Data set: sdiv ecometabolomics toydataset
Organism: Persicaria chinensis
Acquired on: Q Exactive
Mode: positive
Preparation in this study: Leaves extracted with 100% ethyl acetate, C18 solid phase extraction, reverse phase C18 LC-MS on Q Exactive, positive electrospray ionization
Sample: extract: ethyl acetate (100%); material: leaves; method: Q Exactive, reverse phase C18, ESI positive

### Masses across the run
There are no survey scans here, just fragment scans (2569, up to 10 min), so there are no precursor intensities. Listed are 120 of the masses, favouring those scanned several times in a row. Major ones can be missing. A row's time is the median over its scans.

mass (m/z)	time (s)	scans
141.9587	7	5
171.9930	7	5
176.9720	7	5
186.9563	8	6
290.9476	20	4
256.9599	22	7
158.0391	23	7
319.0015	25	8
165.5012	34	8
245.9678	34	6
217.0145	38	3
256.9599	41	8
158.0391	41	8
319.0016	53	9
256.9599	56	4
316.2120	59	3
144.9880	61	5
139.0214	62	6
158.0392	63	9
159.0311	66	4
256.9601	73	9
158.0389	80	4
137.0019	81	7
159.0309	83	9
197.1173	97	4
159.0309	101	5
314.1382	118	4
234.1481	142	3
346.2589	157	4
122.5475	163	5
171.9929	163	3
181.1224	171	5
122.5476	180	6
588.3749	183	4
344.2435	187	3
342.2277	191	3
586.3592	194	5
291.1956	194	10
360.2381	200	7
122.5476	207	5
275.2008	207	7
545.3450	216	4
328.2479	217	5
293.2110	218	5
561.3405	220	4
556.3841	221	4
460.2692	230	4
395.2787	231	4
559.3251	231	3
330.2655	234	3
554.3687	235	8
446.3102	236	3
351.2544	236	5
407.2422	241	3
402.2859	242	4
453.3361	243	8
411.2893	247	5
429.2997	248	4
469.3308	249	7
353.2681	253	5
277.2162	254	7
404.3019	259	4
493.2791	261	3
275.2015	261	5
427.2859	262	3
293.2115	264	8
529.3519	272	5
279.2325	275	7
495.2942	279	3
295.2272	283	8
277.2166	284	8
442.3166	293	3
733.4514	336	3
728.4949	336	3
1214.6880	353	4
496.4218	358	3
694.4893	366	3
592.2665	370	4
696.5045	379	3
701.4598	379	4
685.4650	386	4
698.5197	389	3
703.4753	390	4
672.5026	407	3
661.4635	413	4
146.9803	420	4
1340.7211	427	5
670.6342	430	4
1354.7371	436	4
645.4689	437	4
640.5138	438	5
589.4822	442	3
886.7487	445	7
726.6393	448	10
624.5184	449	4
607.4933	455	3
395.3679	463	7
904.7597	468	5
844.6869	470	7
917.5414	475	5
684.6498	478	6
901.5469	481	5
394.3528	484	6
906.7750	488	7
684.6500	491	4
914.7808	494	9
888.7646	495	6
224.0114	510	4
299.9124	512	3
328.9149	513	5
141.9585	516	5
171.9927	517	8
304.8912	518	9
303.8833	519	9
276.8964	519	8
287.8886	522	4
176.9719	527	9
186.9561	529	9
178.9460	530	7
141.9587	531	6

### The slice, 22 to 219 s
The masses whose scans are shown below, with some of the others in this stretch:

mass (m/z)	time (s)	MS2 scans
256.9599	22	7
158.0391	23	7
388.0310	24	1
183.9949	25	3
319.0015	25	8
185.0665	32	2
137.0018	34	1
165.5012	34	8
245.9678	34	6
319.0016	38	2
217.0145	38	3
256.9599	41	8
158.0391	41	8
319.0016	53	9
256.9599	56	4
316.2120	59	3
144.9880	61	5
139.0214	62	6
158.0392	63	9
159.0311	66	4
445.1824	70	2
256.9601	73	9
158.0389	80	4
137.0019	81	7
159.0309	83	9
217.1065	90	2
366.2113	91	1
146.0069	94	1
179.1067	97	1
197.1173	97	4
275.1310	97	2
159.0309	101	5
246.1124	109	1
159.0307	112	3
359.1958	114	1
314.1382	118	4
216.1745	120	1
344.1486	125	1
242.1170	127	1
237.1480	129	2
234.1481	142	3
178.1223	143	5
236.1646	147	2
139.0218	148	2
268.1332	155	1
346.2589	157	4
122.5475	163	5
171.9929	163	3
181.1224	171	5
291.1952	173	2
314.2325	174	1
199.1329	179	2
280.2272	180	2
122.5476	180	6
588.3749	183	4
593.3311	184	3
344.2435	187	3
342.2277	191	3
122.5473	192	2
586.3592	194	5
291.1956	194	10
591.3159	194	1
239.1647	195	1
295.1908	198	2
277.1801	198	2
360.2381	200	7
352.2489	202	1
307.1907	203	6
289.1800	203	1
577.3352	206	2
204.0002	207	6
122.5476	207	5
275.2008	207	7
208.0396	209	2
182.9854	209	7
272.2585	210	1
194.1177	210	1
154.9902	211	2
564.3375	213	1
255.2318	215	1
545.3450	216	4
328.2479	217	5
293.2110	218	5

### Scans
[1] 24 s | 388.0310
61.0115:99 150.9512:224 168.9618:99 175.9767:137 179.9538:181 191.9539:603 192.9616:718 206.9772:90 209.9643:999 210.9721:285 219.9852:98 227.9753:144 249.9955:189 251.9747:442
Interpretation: Ranked ion formulas (unconfirmed): C18H14NO5S2+, score 0.14.

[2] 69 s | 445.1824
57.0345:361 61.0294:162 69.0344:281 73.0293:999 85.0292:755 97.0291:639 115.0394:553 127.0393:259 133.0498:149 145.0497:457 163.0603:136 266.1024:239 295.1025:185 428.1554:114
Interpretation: Tentatively Vicianin, N#CC(OC1OC(COC2OCC(O)C(O)C2O)C(O)C(O)C1O)c1ccccc1 or a related isomer (C19H25NO10, [M+NH4]+). (p = 0.51).
Candidates for C19H25NO10 [M+NH4]+, with the chance of each:
- Vicianin, N#CC(OC1OC(COC2OCC(O)C(O)C2O)C(O)C(O)C1O)c1ccccc1 (0.38)
- N#CCc1ccc(OC2OC(COC3OCC(O)C(O)C3O)C(O)C(O)C2O)cc1 (in silico) (0.04)
- none of these (0.58)
Peaks:
- 57.0345 C3H5O+
- 61.0294 C2H5O2+
- 69.0344 C4H5O+
- 73.0293 C3H5O2+
- 85.0292 C4H5O2+
- 97.0291 C5H5O2+
- 115.0394 C5H7O3+
- 127.0393 C6H7O3+
- 133.0498 C5H9O4+
- 145.0497 C6H9O4+
- 163.0603 C6H11O5+
- 266.1024 C13H16NO5+
- 295.1025 C11H19O9+
- 428.1554 C19H26NO10+

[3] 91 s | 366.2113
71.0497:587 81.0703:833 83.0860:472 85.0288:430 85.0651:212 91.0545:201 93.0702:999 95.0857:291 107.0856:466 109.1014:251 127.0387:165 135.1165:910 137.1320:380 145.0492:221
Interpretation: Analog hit: 2-[(2E)-4-hydroxy-3,7-dimethylocta-2,6-dienoxy]-6-(hydroxymethyl)oxane-3,4,5-triol | CC(C)=CCC(O)C(C)=CCOC1OC(CO)C(O)C(O)C1O | [M+NH4]+ | delta +15.9949 | +O. Formula C16H28O8, [M+NH4]+. Treat the relationship as a lead only.
Peaks:
- 71.0497 C4H7O+
- 81.0703 C6H9+
- 85.0288 C4H5O2+
- 85.0651 C5H9O+
- 91.0545 C7H7+
- 93.0702 C7H9+
- 95.0857 C7H11+
- 107.0856 C8H11+
- 109.1014 C8H13+
- 127.0387 C6H7O3+
- 135.1165 C10H15+
- 137.1320 C10H17+
- 145.0492 C6H9O4+

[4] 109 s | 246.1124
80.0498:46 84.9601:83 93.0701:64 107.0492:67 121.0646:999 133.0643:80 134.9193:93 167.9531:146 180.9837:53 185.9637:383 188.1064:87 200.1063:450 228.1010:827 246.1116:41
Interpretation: The ion is C14H16NO3+. (p = 1.00).
Peaks:
- 80.0498 C5H6N+
- 93.0701 C7H9+
- 107.0492 C7H7O+
- 121.0646 C8H9O+
- 133.0643 C9H9O+
- 188.1064 C12H14NO+
- 200.1063 C13H14NO+
- 228.1010 C14H14NO2+
- 246.1116 C14H16NO3+ precursor

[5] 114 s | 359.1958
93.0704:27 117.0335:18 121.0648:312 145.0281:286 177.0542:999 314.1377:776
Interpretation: Ranked ion formulas (unconfirmed): C20H27N2O4+, score 0.71. Top candidate: [M+H]+ of C20H26N2O4. Under C20H27N2O4+: assigned product ions: 314.1377 C18H20NO4+, 177.0542 C10H9O3+, 145.0281 C9H5O2+, 121.0648 C8H9O+. Mass differences fit C2H7N to 314.1377.

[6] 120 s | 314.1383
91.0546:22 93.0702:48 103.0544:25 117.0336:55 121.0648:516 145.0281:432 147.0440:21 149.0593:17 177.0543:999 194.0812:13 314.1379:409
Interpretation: [M+H]+ of feruloyltyramine (C18H19NO4); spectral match. COc1cc(C=CC(=O)NCCc2ccc(O)cc2)ccc1O.
Peaks:
- 91.0546 C7H7+ benzyl/tropylium
- 93.0702 C7H9+
- 103.0544 C8H7+
- 117.0336 C8H5O+
- 121.0648 C8H9O+
- 145.0281 C9H5O2+
- 147.0440 C9H7O2+ coumaroyl acylium
- 149.0593 C9H9O2+
- 177.0543 C10H9O3+ feruloyl acylium
- 194.0812 C10H12NO3+
- 314.1379 C18H20NO4+ precursor

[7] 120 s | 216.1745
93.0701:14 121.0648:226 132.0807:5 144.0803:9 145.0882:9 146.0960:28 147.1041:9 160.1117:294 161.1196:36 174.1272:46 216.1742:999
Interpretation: The ion is C15H22N+. (p = 0.96).
Candidates, with the chance of each:
- 2-azatricyclo[9.5.0.03,9]hexadeca-1,3(9),10-triene, c1c2c(nc3c1CCCCC3)CCCCC2 as [M+H]+ (0.09)
- Rotundine B, Cc1nccc2c1CC(CCC(C)O)C2(C)C as [M+H-H2O]+ (0.03)
- none of these (0.88)
Peaks:
- 93.0701 C7H9+
- 146.0960 C10H12N+
- 160.1117 C11H14N+
- 161.1196 C11H15N+•
- 174.1272 C12H16N+
- 216.1742 C15H22N+ precursor

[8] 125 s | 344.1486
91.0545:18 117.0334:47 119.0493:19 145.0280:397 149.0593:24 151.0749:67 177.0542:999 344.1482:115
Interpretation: Level 2: n-feruloyl-3-methoxytyramine | C19H21NO5 | [M+H]+ | COc1cc(C=CC(O)=NCCc2ccc(O)c(OC)c2)ccc1O.
Peaks:
- 117.0334 C8H5O+
- 119.0493 C8H7O+
- 145.0280 C9H5O2+
- 149.0593 C9H9O2+
- 151.0749 C9H11O2+
- 177.0542 C10H9O3+
- 344.1482 C19H22NO5+ precursor

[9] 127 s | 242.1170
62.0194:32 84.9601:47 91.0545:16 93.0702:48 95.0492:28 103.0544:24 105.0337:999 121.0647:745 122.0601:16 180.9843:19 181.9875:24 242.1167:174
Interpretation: The ion is C15H16NO2+. (p = 1.00). Class: Phenols.
Peaks:
- 93.0702 C7H9+
- 105.0337 C7H5O+
- 121.0647 C8H9O+
- 242.1167 C15H16NO2+ precursor

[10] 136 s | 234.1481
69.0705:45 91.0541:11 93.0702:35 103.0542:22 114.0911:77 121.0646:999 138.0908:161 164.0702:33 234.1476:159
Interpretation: The ion is C14H20NO2+. (p = 1.00).
Peaks:
- 69.0705 C5H9+
- 114.0911 C6H12NO+
- 121.0646 C8H9O+
- 138.0908 C8H12NO+
- 234.1476 C14H20NO2+ precursor

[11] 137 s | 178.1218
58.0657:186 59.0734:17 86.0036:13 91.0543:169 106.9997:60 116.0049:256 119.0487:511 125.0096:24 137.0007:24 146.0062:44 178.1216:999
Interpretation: Likely formula C11H16NO ([M]+, ion C11H16NO+). (p = 0.78).
Candidates for C11H16NO [M]+, with the chance of each:
- (2-formylphenyl)methyl-trimethylazanium, C[N+](C)(C)Cc1ccccc1C=O (0.38)
- (3-formylphenyl)methyl-trimethylazanium, C[N+](C)(C)Cc1cccc(C=O)c1 (0.16)
- trimethyl(phenacyl)azanium, C[N+](C)(C)CC(=O)c1ccccc1 (0.14)
- (4-formylphenyl)methyl-trimethylazanium, C[N+](C)(C)Cc1ccc(C=O)cc1 (0.06)
- none of these (0.26)
Peaks:
- 58.0657 C3H8N+
- 91.0543 C7H7+
- 119.0487 C8H7O+
- 178.1216 C11H16NO+ precursor

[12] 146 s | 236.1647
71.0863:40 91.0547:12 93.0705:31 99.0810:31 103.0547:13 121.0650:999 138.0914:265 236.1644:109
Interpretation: [M+H]+ of C14H21NO2; best candidate, uncertain: N-hexanoyltyramine, CCCCCC(=O)NCCc1ccc(O)cc1. (p = 0.50).
Candidates for C14H21NO2 [M+H]+, with the chance of each:
- N-hexanoyltyramine, CCCCCC(=O)NCCc1ccc(O)cc1 (0.50)
- none of these (0.50)
Peaks:
- 121.0650 C8H9O+
- 138.0914 C8H12NO+
- 236.1644 C14H22NO2+ precursor

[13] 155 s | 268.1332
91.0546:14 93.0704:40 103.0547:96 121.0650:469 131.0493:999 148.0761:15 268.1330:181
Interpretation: The ion is C17H18NO2+. (p = 1.00).
Peaks:
- 103.0547 C8H7+
- 121.0650 C8H9O+
- 131.0493 C9H7O+
- 268.1330 C17H18NO2+ precursor

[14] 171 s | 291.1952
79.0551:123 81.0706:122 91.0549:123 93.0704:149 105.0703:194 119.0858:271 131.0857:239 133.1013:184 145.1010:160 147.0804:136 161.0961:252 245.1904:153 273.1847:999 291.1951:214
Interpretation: Level 3: related to the [M+H-H2O]+ ion of Prostaglandin A1, CCCCCC(O)C=CC1C=CC(=O)C1CCCCCCC(=O)O, with -C2H4 (-28.0313 Da). Ion formula C18H27O3+. Treat the relationship as a lead only.
Peaks:
- 79.0551 C6H7+
- 81.0706 C6H9+
- 91.0549 C7H7+
- 93.0704 C7H9+
- 105.0703 C8H9+
- 119.0858 C9H11+
- 131.0857 C10H11+
- 133.1013 C10H13+
- 145.1010 C11H13+
- 147.0804 C10H11O+
- 161.0961 C11H13O+
- 245.1904 C17H25O+
- 273.1847 C18H25O2+
- 291.1951 C18H27O3+ precursor

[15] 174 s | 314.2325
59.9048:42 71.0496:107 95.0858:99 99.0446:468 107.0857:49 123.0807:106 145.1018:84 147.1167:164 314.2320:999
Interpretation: The ion is C17H32NO4+. (p = 0.96).
Peaks:
- 71.0496 C4H7O+
- 95.0858 C7H11+
- 99.0446 C5H7O2+
- 107.0857 C8H11+
- 123.0807 C8H11O+
- 145.1018 C11H13+
- 147.1167 C11H15+
- 314.2320 C17H32NO4+ precursor

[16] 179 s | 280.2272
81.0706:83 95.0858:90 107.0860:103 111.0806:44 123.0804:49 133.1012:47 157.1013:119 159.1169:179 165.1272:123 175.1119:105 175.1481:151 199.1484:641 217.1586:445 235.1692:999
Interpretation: The ion is C17H30NO2+. (p = 0.98).
Peaks:
- 81.0706 C6H9+
- 95.0858 C7H11+
- 107.0860 C8H11+
- 111.0806 C7H11O+
- 123.0804 C8H11O+
- 133.1012 C10H13+
- 165.1272 C11H17O+
- 175.1481 C13H19+
- 199.1484 C15H19+
- 217.1586 C15H21O+
- 235.1692 C15H23O2+

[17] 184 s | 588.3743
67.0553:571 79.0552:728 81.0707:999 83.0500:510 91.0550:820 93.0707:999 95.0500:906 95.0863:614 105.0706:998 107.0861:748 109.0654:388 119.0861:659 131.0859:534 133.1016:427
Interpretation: Likely formula C30H50O10 ([M+NH4]+, ion C30H54NO10+). (p = 0.94).
Peaks:
- 67.0553 C5H7+
- 79.0552 C6H7+
- 81.0707 C6H9+
- 83.0500 C5H7O+
- 91.0550 C7H7+
- 93.0707 C7H9+
- 95.0500 C6H7O+
- 95.0863 C7H11+
- 105.0706 C8H9+
- 107.0861 C8H11+
- 109.0654 C7H9O+
- 119.0861 C9H11+
- 131.0859 C10H11+
- 133.1016 C10H13+

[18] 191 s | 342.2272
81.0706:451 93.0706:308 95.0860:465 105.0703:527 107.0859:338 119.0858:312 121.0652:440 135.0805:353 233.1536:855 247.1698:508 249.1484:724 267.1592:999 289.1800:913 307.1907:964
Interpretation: Likely formula C18H28O5 ([M+NH4]+, ion C18H32NO5+). (p = 0.99).
Peaks:
- 81.0706 C6H9+
- 93.0706 C7H9+
- 95.0860 C7H11+
- 105.0703 C8H9+
- 107.0859 C8H11+
- 119.0858 C9H11+
- 121.0652 C8H9O+
- 135.0805 C9H11O+
- 233.1536 C15H21O2+
- 247.1698 C16H23O2+
- 249.1484 C15H21O3+
- 267.1592 C15H23O4+
- 289.1800 C18H25O3+
- 307.1907 C18H27O4+

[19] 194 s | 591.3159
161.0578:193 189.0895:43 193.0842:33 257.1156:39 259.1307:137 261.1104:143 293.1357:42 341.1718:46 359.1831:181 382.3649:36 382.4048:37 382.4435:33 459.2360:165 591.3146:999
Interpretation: Likely formula C30H48O10 ([M+Na]+, ion C30H48NaO10+). This ion alone may not settle the call. (p = 0.90).
Peaks:
- 161.0578 C8H10NaO2+
- 189.0895 C10H14NaO2+
- 193.0842 C9H14NaO3+
- 257.1156 C14H18NaO3+
- 259.1307 C14H20NaO3+
- 261.1104 C13H18NaO4+
- 293.1357 C14H22NaO5+
- 341.1718 C19H26NaO4+
- 359.1831 C19H28NaO5+
- 459.2360 C24H36NaO7+
- 591.3146 C30H48NaO10+ precursor

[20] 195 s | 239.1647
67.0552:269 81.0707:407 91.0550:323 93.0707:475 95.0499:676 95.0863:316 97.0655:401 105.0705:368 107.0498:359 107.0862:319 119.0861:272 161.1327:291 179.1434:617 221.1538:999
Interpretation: The ion is C14H23O3+. (p = 0.99).
Peaks:
- 67.0552 C5H7+
- 81.0707 C6H9+
- 91.0550 C7H7+
- 93.0707 C7H9+
- 95.0499 C6H7O+
- 95.0863 C7H11+
- 97.0655 C6H9O+
- 105.0705 C8H9+
- 107.0498 C7H7O+
- 107.0862 C8H11+
- 119.0861 C9H11+
- 161.1327 C12H17+
- 179.1434 C12H19O+
- 221.1538 C14H21O2+

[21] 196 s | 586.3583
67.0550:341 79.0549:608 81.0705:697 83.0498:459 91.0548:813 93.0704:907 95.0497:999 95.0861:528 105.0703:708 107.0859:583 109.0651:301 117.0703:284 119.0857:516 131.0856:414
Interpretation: Comes out with scan 19, and together they fit one molecule, C30H48O10, as [M+Na]+ there and [M+NH4]+ here. So this ion is probably C30H52NO10+.
Peaks:
- 67.0550 C5H7+
- 79.0549 C6H7+
- 81.0705 C6H9+
- 83.0498 C5H7O+
- 91.0548 C7H7+
- 93.0704 C7H9+
- 95.0497 C6H7O+
- 95.0861 C7H11+
- 105.0703 C8H9+
- 107.0859 C8H11+
- 109.0651 C7H9O+
- 117.0703 C9H9+
- 119.0857 C9H11+
- 131.0856 C10H11+

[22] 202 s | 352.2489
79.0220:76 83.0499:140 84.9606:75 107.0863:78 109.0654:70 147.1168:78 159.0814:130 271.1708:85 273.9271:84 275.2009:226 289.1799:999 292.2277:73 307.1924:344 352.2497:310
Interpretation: The ion is C20H34NO4+. (p = 0.94).
Peaks:
- 83.0499 C5H7O+
- 107.0863 C8H11+
- 109.0654 C7H9O+
- 147.1168 C11H15+
- 159.0814 C11H11O+
- 271.1708 C18H23O2+
- 275.2009 C18H27O2+
- 289.1799 C18H25O3+
- 292.2277 C18H30NO2+
- 307.1924 C18H27O4+
- 352.2497 C20H34NO4+ precursor

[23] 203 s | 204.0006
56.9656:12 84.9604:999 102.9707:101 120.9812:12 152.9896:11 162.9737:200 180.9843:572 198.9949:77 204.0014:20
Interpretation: Likely inorganic or metal-containing ion. (p = 0.80)

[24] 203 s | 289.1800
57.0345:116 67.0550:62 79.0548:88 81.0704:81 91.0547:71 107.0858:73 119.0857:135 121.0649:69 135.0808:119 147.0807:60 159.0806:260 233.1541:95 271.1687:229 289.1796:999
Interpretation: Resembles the [M+H-H2O]+ spectrum of FA 18:4;O (m/z 275.2006); the precursor differs by +O -H2. Ion formula C18H25O3+. The formula is firmer than the structure.
Peaks:
- 57.0345 C3H5O+
- 67.0550 C5H7+
- 79.0548 C6H7+
- 81.0704 C6H9+
- 91.0547 C7H7+
- 107.0858 C8H11+
- 119.0857 C9H11+
- 121.0649 C8H9O+
- 135.0808 C9H11O+
- 147.0807 C10H11O+
- 159.0806 C11H11O+
- 233.1541 C15H21O2+
- 271.1687 C18H23O2+
- 289.1796 C18H25O3+ precursor

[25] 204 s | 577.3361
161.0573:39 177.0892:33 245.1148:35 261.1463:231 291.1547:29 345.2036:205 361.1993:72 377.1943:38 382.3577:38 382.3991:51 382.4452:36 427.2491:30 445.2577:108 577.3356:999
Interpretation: Tentative composition C30H50NaO9+. (p = 0.73).
Peaks:
- 161.0573 C8H10NaO2+
- 177.0892 C9H14NaO2+
- 245.1148 C13H18NaO3+
- 261.1463 C14H22NaO3+
- 345.2036 C19H30NaO4+
- 427.2491 C24H36NaO5+
- 445.2577 C24H38NaO6+
- 577.3356 C30H50NaO9+ precursor

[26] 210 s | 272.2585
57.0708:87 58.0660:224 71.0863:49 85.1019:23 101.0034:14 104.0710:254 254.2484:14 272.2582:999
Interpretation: Likely 2-(Dodecyldimethylammonio)acetate, CCCCCCCCCCCC[N+](C)(C)CC(=O)[O-] or a close isomer (C16H33NO2, [M+H]+). (p = 0.82).
Peaks:
- 57.0708 C4H9+
- 58.0660 C3H8N+
- 71.0863 C5H11+
- 85.1019 C6H13+
- 104.0710 C4H10NO2+
- 254.2484 C16H32NO+
- 272.2582 C16H34NO2+ precursor

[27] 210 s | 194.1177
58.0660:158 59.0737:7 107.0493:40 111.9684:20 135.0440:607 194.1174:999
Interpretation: Likely formula C11H16NO2 ([M]+, ion C11H16NO2+). (p = 0.88).
Candidates for C11H16NO2 [M]+, with the chance of each:
- (4-carboxyphenyl)methyl-trimethylazanium, C[N+](C)(C)Cc1ccc(C(=O)O)cc1 (0.57)
- (3-carboxyphenyl)methyl-trimethylazanium, C[N+](C)(C)Cc1cccc(C(=O)O)c1 (0.06)
- none of these (0.37)
Peaks:
- 58.0660 C3H8N+
- 107.0493 C7H7O+
- 135.0440 C8H7O2+
- 194.1174 C11H16NO2+ precursor

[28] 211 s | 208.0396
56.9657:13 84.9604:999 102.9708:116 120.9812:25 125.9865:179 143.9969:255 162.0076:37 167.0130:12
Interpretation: Likely calcium adduct ion: CaC7H10N3O2+. (p = 0.80)

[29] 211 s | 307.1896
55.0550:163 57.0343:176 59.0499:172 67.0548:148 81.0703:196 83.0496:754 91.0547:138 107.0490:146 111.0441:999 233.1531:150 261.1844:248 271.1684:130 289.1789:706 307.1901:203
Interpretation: A weak lead: FA 18:5;O2, C18H26O4, [M+H]+. (p = 0.51).
Peaks:
- 55.0550 C4H7+
- 57.0343 C3H5O+
- 59.0499 C3H7O+
- 67.0548 C5H7+
- 81.0703 C6H9+
- 83.0496 C5H7O+
- 91.0547 C7H7+
- 107.0490 C7H7O+
- 111.0441 C6H7O2+
- 233.1531 C15H21O2+
- 261.1844 C17H25O2+
- 271.1684 C18H23O2+
- 289.1789 C18H25O3+
- 307.1901 C18H27O4+ precursor

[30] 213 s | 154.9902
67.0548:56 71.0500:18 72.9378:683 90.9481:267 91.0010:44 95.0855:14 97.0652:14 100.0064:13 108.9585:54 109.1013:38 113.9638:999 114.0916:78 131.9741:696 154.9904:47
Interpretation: Likely inorganic or metal-containing ion. (p = 0.80)

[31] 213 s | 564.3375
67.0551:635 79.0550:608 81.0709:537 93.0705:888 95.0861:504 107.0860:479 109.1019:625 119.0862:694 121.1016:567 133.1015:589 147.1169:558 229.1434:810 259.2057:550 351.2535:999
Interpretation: Likely formula C27H46O11 ([M+NH4]+, ion C27H50NO11+). (p = 0.80).
Peaks:
- 67.0551 C5H7+
- 79.0550 C6H7+
- 81.0709 C6H9+
- 93.0705 C7H9+
- 95.0861 C7H11+
- 107.0860 C8H11+
- 109.1019 C8H13+
- 119.0862 C9H11+
- 121.1016 C9H13+
- 133.1015 C10H13+
- 147.1169 C11H15+
- 229.1434 C12H21O4+
- 259.2057 C18H27O+
- 351.2535 C21H35O4+

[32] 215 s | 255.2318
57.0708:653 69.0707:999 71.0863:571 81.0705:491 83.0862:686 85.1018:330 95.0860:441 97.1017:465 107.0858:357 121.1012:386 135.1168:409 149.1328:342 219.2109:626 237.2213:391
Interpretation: The ion is C16H31O2+. (p = 1.00).
Peaks:
- 57.0708 C4H9+
- 69.0707 C5H9+
- 71.0863 C5H11+
- 81.0705 C6H9+
- 83.0862 C6H11+
- 85.1018 C6H13+
- 95.0860 C7H11+
- 97.1017 C7H13+
- 107.0858 C8H11+
- 121.1012 C9H13+
- 135.1168 C10H15+
- 219.2109 C16H27+
- 237.2213 C16H29O+

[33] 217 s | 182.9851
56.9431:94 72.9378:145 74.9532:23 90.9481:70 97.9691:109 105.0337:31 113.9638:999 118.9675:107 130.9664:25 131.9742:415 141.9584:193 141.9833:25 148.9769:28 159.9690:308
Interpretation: Likely inorganic or metal-containing ion. (p = 0.80)

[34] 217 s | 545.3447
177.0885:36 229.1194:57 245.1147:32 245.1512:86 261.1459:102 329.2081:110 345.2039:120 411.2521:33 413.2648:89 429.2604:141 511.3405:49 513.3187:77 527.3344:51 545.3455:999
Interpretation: Likely formula C30H50O7 ([M+Na]+, ion C30H50NaO7+). (p = 0.76).
Peaks:
- 177.0885 C9H14NaO2+
- 229.1194 C13H18NaO2+
- 245.1147 C13H18NaO3+
- 245.1512 C14H22NaO2+
- 261.1459 C14H22NaO3+
- 329.2081 C19H30NaO3+
- 345.2039 C19H30NaO4+
- 411.2521 C24H36NaO4+
- 413.2648 C24H38NaO4+
- 429.2604 C24H38NaO5+
- 513.3187 C29H46NaO6+
- 527.3344 C30H48NaO6+
- 545.3455 C30H50NaO7+ precursor

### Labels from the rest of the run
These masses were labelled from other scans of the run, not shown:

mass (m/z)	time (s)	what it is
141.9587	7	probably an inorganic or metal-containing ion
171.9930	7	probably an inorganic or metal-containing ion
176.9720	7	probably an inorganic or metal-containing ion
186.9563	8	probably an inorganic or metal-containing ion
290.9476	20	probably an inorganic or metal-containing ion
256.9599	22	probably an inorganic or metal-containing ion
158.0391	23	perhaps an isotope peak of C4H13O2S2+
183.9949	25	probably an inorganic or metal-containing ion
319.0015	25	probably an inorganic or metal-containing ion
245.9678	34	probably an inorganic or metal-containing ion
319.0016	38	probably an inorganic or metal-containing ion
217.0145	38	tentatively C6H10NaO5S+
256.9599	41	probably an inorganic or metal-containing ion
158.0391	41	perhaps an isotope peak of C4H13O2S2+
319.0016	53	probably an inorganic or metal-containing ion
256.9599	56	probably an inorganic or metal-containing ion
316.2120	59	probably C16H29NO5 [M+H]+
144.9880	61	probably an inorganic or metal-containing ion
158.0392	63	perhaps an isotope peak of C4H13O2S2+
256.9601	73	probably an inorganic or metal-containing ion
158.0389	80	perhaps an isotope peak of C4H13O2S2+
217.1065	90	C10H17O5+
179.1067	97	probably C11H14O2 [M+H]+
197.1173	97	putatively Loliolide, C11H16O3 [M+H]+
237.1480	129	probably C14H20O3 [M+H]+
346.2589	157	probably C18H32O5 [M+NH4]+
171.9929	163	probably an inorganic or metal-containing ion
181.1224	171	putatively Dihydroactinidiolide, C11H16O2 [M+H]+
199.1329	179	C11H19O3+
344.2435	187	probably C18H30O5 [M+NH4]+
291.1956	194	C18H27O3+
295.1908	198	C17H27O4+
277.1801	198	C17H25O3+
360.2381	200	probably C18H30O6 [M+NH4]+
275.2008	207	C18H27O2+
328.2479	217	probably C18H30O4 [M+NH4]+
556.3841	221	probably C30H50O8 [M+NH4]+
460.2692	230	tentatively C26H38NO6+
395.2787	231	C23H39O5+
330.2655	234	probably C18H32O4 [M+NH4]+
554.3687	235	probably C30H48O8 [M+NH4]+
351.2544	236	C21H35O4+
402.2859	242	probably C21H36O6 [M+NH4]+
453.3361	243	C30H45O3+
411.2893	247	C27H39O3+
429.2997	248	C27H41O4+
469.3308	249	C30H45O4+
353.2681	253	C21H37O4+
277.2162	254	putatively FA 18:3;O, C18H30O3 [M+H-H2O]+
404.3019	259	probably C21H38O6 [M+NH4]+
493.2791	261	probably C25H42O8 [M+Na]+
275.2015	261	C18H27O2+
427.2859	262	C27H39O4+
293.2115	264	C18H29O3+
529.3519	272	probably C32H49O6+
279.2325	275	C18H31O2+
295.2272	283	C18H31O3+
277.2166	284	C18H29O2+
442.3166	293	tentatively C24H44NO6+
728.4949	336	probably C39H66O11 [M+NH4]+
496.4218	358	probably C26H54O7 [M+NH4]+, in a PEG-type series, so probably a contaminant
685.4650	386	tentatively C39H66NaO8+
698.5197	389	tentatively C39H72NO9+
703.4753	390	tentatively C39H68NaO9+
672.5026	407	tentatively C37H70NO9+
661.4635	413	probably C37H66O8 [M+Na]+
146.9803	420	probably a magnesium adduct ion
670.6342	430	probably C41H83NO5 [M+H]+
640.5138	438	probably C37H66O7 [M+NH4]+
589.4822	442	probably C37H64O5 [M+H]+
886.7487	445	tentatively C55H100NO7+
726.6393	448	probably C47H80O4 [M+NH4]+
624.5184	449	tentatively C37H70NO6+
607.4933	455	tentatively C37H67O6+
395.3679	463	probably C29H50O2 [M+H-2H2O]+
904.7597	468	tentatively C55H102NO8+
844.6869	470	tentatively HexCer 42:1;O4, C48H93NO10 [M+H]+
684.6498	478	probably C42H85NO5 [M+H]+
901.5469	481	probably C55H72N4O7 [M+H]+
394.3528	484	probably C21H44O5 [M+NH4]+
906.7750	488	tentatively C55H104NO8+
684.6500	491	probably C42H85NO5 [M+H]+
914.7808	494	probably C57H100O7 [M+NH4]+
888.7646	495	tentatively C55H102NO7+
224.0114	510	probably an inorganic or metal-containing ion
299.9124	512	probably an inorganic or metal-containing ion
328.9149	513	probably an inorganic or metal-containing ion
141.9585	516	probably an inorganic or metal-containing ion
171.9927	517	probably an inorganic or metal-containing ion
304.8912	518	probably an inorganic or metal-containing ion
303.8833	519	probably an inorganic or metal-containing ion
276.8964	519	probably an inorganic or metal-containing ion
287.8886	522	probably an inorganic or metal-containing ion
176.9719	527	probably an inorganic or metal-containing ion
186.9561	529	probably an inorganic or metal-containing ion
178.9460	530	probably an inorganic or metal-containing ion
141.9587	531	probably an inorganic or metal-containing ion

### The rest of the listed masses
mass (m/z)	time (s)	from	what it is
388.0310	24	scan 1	not assigned
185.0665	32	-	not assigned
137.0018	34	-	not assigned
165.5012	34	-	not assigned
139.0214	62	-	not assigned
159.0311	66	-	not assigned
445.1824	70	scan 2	tentatively Vicianin or an isomer, C19H25NO10 [M+NH4]+
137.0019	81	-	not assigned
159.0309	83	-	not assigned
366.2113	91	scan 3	probably C16H28O8 [M+NH4]+
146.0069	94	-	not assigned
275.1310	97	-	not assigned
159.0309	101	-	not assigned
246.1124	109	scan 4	C14H16NO3+
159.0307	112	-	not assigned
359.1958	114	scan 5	not assigned
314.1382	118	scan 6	putatively feruloyltyramine, C18H19NO4 [M+H]+
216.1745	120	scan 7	C15H22N+
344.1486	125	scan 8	putatively n-feruloyl-3-methoxytyramine, C19H21NO5 [M+H]+
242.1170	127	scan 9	C15H16NO2+
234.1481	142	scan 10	C14H20NO2+
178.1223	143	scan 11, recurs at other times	probably C11H16NO [M]+ (perhaps background, or a peak's tail)
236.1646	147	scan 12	tentatively N-hexanoyltyramine, C14H21NO2 [M+H]+
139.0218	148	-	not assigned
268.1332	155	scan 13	C17H18NO2+
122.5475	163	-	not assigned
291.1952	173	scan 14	C18H27O3+
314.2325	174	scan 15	C17H32NO4+
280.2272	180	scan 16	C17H30NO2+
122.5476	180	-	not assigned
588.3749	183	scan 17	probably C30H50O10 [M+NH4]+
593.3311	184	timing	probably [M+Na]+ of the molecule that gives 588.3749 (C30H50O10)
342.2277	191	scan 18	probably C18H28O5 [M+NH4]+
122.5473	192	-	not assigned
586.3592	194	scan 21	probably C30H48O10 [M+NH4]+
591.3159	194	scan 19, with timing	probably [M+Na]+ of the molecule that gives 586.3592 (C30H48O10)
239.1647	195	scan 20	C14H23O3+
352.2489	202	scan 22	C20H34NO4+
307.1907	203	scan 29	tentatively FA 18:5;O2, C18H26O4 [M+H]+
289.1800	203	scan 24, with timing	probably [M+H-H2O]+ of the molecule that gives 307.1907 (tentatively FA 18:5;O2)
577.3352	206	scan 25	tentatively C30H50NaO9+
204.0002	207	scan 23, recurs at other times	probably an inorganic or metal-containing ion (perhaps background, or a peak's tail)
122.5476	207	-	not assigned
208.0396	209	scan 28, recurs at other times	probably a calcium adduct ion (perhaps background, or a peak's tail)
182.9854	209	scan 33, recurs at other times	probably an inorganic or metal-containing ion (perhaps background, or a peak's tail)
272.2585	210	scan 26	likely 2-(Dodecyldimethylammonio)acetate or an isomer, C16H33NO2 [M+H]+, usually a lab contaminant
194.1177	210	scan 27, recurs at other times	probably C11H16NO2 [M]+ (perhaps background, or a peak's tail)
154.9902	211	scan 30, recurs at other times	probably an inorganic or metal-containing ion (perhaps background, or a peak's tail)
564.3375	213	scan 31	probably C27H46O11 [M+NH4]+
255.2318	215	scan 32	C16H31O2+
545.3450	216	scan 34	probably C30H50O7 [M+Na]+
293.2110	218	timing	probably [M+H-H2O]+ of the molecule that gives 328.2479 (C18H30O4)
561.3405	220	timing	probably [M+Na]+ of the molecule that gives 556.3841 (C30H50O8)
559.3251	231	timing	probably [M+Na]+ of the molecule that gives 554.3687 (C30H48O8)
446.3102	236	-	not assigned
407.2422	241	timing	probably [M+Na]+ of the molecule that gives 402.2859 (C21H36O6)
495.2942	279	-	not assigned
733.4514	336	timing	probably [M+Na]+ of the molecule that gives 728.4949 (C39H66O11)
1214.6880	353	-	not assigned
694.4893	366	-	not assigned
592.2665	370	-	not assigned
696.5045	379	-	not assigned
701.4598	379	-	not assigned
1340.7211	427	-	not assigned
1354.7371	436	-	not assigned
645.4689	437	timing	probably [M+Na]+ of the molecule that gives 640.5138 (C37H66O7)
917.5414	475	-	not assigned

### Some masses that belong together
- At 183 s, 2 masses probably come from one molecule, C30H50O10: 588.3749 [M+NH4]+ and 593.3311 [M+Na]+.
- At 194 s, 2 masses probably come from one molecule, C30H48O10: 586.3592 [M+NH4]+ and 591.3159 [M+Na]+.
- At 203 s, 2 masses probably come from one molecule, tentatively FA 18:5;O2 (C18H26O4): 307.1907 [M+H]+ and 289.1800 [M+H-H2O]+.
- At 217 s, 2 masses probably come from one molecule, C18H30O4: 328.2479 [M+NH4]+ and 293.2110 [M+H-H2O]+.
- At 221 s, 2 masses probably come from one molecule, C30H50O8: 556.3841 [M+NH4]+ and 561.3405 [M+Na]+.
- At 235 s, 2 masses probably come from one molecule, C30H48O8: 554.3687 [M+NH4]+ and 559.3251 [M+Na]+.
- At 242 s, 2 masses probably come from one molecule, C21H36O6: 402.2859 [M+NH4]+ and 407.2422 [M+Na]+.
- At 336 s, 2 masses probably come from one molecule, C39H66O11: 728.4949 [M+NH4]+ and 733.4514 [M+Na]+.
- At 438 s, 2 masses probably come from one molecule, C37H66O7: 640.5138 [M+NH4]+ and 645.4689 [M+Na]+.